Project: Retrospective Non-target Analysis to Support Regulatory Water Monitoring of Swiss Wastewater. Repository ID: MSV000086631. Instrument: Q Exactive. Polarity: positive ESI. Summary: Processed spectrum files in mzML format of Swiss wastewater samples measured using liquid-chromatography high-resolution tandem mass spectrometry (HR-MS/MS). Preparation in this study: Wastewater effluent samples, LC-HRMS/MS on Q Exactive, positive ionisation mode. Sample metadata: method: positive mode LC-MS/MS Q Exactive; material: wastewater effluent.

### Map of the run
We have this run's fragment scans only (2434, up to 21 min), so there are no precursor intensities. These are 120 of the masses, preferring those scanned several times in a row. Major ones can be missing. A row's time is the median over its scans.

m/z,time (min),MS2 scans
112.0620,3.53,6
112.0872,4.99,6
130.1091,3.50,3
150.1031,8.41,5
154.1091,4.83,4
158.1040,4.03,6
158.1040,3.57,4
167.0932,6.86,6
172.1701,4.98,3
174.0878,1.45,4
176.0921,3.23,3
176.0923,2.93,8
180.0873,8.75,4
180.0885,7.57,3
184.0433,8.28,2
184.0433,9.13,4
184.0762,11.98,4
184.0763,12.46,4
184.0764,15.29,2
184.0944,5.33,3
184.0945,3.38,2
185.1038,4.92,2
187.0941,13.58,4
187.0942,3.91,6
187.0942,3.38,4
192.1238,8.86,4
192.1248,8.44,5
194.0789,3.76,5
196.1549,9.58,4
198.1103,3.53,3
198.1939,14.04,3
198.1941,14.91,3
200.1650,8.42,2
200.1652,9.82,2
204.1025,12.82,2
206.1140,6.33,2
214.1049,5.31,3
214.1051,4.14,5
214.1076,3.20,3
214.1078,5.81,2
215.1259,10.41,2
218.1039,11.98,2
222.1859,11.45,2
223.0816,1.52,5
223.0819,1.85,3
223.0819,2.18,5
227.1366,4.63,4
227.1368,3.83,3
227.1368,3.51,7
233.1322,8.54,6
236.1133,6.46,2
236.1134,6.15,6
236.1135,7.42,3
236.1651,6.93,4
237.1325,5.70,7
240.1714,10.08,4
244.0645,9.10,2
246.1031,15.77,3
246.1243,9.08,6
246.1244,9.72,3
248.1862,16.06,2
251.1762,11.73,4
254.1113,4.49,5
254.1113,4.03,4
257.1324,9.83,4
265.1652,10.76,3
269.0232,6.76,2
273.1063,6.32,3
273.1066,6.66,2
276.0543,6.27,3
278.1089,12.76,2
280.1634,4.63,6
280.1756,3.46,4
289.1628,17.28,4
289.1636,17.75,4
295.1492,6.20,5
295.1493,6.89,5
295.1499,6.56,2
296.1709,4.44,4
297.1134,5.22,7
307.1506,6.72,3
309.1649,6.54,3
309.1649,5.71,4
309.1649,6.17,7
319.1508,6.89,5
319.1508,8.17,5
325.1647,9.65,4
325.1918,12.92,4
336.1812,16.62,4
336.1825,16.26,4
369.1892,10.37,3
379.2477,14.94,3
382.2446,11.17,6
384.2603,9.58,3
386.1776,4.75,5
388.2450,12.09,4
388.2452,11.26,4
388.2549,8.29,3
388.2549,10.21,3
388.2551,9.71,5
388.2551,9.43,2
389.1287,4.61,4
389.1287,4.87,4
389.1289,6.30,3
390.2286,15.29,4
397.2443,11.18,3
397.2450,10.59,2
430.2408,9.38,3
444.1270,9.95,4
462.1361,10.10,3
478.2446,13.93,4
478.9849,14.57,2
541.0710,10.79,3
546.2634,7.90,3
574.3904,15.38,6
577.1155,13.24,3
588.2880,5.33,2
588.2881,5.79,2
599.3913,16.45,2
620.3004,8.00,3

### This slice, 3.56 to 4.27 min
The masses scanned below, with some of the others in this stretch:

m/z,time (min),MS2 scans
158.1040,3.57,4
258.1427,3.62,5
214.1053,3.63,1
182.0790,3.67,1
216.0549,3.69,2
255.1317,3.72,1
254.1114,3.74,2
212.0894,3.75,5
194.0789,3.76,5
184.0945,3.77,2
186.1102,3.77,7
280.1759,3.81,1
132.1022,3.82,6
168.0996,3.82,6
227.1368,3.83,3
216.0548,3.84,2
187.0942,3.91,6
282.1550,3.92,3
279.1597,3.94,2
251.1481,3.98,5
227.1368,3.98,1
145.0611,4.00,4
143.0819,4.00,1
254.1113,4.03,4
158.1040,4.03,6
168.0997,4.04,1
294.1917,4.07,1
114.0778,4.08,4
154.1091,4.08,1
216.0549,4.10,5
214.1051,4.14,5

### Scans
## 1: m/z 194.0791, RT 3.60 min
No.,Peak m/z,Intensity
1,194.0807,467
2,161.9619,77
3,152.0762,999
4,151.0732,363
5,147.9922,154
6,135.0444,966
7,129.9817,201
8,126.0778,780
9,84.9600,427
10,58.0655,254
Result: Mass differences fit HNCO to 151.0732. Fragments with one fitting formula: 58.0655 C3H8N+.

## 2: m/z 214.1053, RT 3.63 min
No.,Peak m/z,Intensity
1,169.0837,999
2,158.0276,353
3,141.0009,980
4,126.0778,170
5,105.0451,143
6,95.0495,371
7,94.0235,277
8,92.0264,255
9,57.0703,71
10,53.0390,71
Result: Mass differences fit CH3NO to 169.0837. Fragments with one fitting formula: 105.0451 C6H5N2+, 57.0703 C4H9+.

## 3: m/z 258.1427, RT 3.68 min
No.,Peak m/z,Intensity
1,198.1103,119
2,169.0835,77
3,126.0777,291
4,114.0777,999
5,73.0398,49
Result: Ion formula probably C7H16N9O2+.
Fragment ions: 73.0398 = C2H5N2O+

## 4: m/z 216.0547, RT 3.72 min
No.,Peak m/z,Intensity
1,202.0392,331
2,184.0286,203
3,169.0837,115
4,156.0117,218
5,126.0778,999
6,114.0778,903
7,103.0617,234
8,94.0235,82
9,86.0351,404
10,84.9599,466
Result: Mass differences fit CH4O to 184.0286.

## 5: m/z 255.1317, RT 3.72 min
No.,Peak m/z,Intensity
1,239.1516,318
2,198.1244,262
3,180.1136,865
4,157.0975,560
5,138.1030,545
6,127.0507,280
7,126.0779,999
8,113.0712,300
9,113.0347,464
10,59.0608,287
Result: Fragments with one fitting formula: 157.0975 C7H13N2O2+, 138.1030 C7H12N3+, 113.0712 C5H9N2O+, 59.0608 C2H7N2+.

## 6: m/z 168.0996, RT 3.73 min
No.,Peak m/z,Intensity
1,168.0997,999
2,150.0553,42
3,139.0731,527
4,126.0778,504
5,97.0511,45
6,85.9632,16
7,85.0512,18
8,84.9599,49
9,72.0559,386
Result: C5H10N7+; most likely C5H9N7 as [M+H]+. No structure assigned.

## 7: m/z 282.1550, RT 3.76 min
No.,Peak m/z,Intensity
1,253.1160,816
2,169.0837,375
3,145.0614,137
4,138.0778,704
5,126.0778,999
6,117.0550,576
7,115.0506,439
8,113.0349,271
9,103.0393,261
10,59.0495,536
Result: Fragments with one fitting formula: 145.0614 C5H9N2O3+, 138.0778 C5H8N5+, 117.0550 C5H9O3+, 115.0506 C4H7N2O2+, 113.0349 C4H5N2O2+, 103.0393 C4H7O3+, 59.0495 C3H7O+.

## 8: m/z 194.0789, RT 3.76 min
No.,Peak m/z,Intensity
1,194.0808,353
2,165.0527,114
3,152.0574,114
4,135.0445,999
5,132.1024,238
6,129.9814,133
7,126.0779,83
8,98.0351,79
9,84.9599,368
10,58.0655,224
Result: Fragments with one fitting formula: 58.0655 C3H8N+.

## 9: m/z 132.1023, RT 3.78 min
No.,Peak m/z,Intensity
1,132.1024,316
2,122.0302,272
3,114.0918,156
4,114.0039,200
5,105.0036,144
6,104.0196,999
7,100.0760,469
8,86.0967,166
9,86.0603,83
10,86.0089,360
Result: C6H14NO2+; most likely C6H13NO2 as [M+H]+. No structure assigned. Much of the strong signal is not assigned to this ion.

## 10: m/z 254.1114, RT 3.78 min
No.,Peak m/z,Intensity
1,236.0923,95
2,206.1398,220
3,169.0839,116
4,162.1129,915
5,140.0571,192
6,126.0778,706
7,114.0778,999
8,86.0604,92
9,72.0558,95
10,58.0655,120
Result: Fragments with one fitting formula: 162.1129 C7H16NO3+, 86.0604 C4H8NO+, 72.0558 C2H6N3+, 58.0655 C3H8N+.

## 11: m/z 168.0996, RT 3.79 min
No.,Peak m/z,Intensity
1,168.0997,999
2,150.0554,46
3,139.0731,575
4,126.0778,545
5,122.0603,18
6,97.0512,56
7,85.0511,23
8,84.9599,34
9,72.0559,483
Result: C5H10N7+; most likely C5H9N7 as [M+H]+. No structure assigned.

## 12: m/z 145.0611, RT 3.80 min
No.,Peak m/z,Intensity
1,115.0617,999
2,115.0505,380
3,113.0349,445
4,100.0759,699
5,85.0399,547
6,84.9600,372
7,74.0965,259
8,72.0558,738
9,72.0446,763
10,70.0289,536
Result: Ion formula probably C5H9N2O3+.

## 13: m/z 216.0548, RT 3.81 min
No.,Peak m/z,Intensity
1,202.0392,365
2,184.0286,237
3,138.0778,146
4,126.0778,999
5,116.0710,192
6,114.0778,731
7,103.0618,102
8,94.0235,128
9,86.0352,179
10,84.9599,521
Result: Mass differences fit CH4O to 184.0286. Fragments with one fitting formula: 138.0778 C5H8N5+.

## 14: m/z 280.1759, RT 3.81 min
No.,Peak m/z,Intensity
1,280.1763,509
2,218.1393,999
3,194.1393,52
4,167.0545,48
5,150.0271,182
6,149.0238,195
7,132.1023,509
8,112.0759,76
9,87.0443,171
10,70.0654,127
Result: Formula only (level 4): ion C12H26NO6+; adduct uncertain.
Fragment ions: 280.1763 = C12H26NO6+ (precursor); 218.1393 = C10H20NO4+; 194.1393 = C8H20NO4+; 132.1023 = C6H14NO2+; 112.0759 = C6H10NO+; 87.0443 = C4H7O2+; 70.0654 = C4H8N+

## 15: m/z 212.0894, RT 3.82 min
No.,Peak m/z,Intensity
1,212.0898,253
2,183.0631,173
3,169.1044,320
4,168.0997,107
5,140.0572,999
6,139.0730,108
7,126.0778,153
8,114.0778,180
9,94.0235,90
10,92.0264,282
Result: Mass differences fit CO2 to 168.0997.

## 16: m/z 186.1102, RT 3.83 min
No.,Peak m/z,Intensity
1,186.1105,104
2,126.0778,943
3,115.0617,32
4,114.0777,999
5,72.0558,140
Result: Composition C5H12N7O+; not identified further. Another ion of the same compound would help confirm this.

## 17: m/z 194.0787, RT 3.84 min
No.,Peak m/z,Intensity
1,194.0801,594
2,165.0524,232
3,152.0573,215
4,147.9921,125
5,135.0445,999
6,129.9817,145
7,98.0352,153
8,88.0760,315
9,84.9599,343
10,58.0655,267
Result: Fragments with one fitting formula: 88.0760 C4H10NO+, 58.0655 C3H8N+.

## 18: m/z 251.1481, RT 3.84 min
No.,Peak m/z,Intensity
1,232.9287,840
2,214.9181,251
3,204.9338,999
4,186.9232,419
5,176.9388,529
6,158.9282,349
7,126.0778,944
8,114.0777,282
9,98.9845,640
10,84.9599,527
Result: Likely inorganic or metal-containing ion.

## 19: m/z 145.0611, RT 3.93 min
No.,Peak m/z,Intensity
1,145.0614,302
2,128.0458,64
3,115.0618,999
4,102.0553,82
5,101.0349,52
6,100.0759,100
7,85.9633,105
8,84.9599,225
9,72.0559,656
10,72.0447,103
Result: Ion formula probably C5H9N2O3+.

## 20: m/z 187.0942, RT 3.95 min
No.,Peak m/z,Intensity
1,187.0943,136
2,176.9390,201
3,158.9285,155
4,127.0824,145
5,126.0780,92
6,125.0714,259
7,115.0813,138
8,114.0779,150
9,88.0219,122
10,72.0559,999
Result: Fragments with one fitting formula: 125.0714 C6H9N2O+, 72.0559 C2H6N3+.

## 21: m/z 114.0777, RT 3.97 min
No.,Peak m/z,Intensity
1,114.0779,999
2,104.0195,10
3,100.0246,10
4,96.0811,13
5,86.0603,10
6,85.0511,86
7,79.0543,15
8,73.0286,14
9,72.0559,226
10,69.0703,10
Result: C3H8N5+; most likely C3H7N5 as [M+H]+. No structure assigned.
Candidates for C3H7N5 [M+H]+, with the chance of each: 1,4-dihydro-1,3,5-triazine-2,6-diamine, NC1=NCN=C(N)N1: 0.25; not listed: 0.75

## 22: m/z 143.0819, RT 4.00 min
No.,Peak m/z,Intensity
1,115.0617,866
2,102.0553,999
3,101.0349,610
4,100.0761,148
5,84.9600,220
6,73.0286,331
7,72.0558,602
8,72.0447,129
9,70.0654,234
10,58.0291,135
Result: Composition C6H11N2O2+; not identified further.
Fragment ions: 102.0553 = C4H8NO2+; 101.0349 = C3H5N2O2+; 100.0761 = C5H10NO+; 73.0286 = C3H5O2+; 72.0447 = C3H6NO+; 70.0654 = C4H8N+; 58.0291 = C2H4NO+

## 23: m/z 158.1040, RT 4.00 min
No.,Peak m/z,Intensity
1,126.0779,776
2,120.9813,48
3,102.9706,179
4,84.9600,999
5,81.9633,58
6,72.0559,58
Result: C5H12N5O+; most likely C5H11N5O as [M+H]+. No structure assigned. Much of the strong signal is not assigned to this ion.

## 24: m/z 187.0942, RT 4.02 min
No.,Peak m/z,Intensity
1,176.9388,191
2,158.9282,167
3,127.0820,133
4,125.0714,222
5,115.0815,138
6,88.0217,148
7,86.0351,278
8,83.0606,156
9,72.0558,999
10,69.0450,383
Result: Fragments with one fitting formula: 125.0714 C6H9N2O+, 83.0606 C4H7N2+, 72.0558 C2H6N3+, 69.0450 C3H5N2+.

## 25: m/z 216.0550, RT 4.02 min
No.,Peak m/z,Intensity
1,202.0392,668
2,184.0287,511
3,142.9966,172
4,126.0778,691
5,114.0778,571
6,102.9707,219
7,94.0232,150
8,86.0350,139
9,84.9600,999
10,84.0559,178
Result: Mass differences fit CH4O to 184.0287. Fragments with one fitting formula: 84.0559 C3H6N3+.

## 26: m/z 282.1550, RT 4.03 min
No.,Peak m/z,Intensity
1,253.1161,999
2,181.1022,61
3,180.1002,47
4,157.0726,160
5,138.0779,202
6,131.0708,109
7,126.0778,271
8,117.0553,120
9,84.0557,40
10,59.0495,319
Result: Tentative formulas, best first: C11H24NO7+, score 0.10. Fragments with one fitting formula: 138.0779 C5H8N5+, 131.0708 C6H11O3+, 117.0553 C5H9O3+, 59.0495 C3H7O+.

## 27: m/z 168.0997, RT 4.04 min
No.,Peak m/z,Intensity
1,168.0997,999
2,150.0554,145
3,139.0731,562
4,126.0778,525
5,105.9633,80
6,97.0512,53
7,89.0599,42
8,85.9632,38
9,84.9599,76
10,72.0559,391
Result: C5H10N7+; most likely C5H9N7 as [M+H]+. No structure assigned. A better scan would help confirm this.

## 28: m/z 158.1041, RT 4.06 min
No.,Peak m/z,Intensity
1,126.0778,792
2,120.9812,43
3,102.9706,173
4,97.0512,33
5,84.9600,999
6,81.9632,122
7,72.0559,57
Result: C5H12N5O+; most likely C5H11N5O as [M+H]+. No structure assigned. Much of the strong signal is not assigned to this ion.

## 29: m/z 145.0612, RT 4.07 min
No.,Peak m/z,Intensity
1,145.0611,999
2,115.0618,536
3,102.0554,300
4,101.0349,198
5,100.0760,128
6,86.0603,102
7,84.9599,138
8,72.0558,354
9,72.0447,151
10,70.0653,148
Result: Ion formula probably C5H9N2O3+.

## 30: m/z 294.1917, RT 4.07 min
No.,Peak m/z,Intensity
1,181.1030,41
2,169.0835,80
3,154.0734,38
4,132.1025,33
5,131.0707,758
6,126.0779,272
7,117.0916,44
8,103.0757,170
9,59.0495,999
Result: Tentative formulas, best first: C13H28NO6+, score 0.61. Under C13H28NO6+: assigned ions: 131.0707 C6H11O3+, 117.0916 C6H13O2+, 103.0757 C5H11O2+, 59.0495 C3H7O+.

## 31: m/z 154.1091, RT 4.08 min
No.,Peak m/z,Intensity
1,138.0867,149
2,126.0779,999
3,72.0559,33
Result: C6H12N5+; most likely C6H11N5 as [M+H]+. No structure assigned.

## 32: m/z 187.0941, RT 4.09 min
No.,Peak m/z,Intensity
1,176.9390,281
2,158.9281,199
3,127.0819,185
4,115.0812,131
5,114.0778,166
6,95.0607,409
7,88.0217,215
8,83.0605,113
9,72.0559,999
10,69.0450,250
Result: Fragments with one fitting formula: 95.0607 C5H7N2+, 83.0605 C4H7N2+, 72.0559 C2H6N3+, 69.0450 C3H5N2+.

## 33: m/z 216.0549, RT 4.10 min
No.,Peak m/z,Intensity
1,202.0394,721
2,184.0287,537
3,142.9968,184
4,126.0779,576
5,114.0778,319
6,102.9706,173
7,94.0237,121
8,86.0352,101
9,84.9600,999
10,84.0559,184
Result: Mass differences fit CH4O to 184.0287. Fragments with one fitting formula: 84.0559 C3H6N3+.

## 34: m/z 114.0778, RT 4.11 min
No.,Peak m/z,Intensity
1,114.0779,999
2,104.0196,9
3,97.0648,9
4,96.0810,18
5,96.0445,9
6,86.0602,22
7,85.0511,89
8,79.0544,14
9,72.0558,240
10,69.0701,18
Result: C3H8N5+; most likely C3H7N5 as [M+H]+. No structure assigned.
Candidates for C3H7N5 [M+H]+, with the chance of each: 1,4-dihydro-1,3,5-triazine-2,6-diamine, NC1=NCN=C(N)N1: 0.25; not listed: 0.75

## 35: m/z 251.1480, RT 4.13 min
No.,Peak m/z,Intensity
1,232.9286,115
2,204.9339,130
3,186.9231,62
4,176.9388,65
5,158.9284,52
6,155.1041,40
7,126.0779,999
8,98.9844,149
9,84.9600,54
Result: Likely inorganic or metal-containing ion. A better scan would help confirm this.

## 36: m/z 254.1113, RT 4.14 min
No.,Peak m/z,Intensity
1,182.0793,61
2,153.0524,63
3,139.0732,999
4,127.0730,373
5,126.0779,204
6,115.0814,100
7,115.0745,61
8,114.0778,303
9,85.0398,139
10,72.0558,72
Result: Fragments with one fitting formula: 85.0398 C3H5N2O+, 72.0558 C2H6N3+.

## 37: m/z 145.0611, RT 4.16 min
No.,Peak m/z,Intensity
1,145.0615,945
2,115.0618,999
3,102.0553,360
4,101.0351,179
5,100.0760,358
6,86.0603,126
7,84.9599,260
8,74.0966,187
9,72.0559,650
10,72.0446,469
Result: Ion formula probably C5H9N2O3+.

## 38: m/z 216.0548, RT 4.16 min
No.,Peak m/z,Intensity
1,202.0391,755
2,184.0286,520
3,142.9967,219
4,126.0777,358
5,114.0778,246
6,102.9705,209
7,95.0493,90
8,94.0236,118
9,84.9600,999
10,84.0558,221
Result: Mass differences fit CH4O to 184.0286. Fragments with one fitting formula: 95.0493 C6H7O+, 84.0558 C3H6N3+.

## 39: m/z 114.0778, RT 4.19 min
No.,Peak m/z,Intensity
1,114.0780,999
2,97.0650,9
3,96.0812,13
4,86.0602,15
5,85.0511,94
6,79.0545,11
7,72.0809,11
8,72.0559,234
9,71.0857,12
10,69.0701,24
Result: C3H8N5+; most likely C3H7N5 as [M+H]+. No structure assigned.
Candidates for C3H7N5 [M+H]+, with the chance of each: 1,4-dihydro-1,3,5-triazine-2,6-diamine, NC1=NCN=C(N)N1: 0.25; not listed: 0.75

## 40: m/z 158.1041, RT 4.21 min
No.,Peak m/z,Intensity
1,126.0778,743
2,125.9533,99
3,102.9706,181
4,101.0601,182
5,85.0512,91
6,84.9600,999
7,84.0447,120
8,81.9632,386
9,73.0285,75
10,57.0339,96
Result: C5H12N5O+; most likely C5H11N5O as [M+H]+. No structure assigned. Much of the strong signal is not assigned to this ion.

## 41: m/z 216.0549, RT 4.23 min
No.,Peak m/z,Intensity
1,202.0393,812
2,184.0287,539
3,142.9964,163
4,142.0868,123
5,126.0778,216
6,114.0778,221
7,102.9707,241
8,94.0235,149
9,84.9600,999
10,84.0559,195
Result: Mass differences fit CH4O to 184.0287. Fragments with one fitting formula: 142.0868 C7H12NO2+, 84.0559 C3H6N3+.

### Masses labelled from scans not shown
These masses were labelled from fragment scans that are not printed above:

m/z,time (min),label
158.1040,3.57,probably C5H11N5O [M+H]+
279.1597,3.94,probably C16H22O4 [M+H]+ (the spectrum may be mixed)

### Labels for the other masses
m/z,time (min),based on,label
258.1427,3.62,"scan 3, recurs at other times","tentatively C7H16N9O2+ (perhaps background, or a peak's tail)"
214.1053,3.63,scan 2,unknown
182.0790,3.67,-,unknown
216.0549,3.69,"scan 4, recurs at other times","unknown (perhaps background, or a peak's tail)"
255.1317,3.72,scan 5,unknown
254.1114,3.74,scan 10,unknown
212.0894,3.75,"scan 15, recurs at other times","unknown (perhaps background, or a peak's tail)"
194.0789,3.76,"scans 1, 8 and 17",unknown
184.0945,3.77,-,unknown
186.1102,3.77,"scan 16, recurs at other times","probably C5H12N7O+ (perhaps background, or a peak's tail)"
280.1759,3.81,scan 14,C12H26NO6+
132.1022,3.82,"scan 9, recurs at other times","probably C6H13NO2 [M+H]+ (the spectrum may be mixed) (perhaps background, or a peak's tail)"
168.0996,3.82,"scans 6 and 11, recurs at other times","probably C5H9N7 [M+H]+ (perhaps background, or a peak's tail)"
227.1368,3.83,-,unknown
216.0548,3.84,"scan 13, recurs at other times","unknown (perhaps background, or a peak's tail)"
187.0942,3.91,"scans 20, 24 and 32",unknown
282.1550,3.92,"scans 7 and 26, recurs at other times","unknown (perhaps background, or a peak's tail)"
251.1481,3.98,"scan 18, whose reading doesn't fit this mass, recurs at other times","unknown (perhaps background, or a peak's tail)"
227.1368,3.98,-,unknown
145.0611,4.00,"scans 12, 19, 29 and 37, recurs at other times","tentatively C5H9N2O3+ (perhaps background, or a peak's tail)"
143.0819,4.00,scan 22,C6H11N2O2+
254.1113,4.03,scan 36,unknown
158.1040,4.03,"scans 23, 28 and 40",probably C5H11N5O [M+H]+ (the spectrum may be mixed)
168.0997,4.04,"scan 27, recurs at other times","probably C5H9N7 [M+H]+ (perhaps background, or a peak's tail)"
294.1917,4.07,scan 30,unknown
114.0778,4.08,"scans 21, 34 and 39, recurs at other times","probably C3H7N5 [M+H]+ (perhaps background, or a peak's tail)"
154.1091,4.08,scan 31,probably C6H11N5 [M+H]+
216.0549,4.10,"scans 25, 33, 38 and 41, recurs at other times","unknown (perhaps background, or a peak's tail)"
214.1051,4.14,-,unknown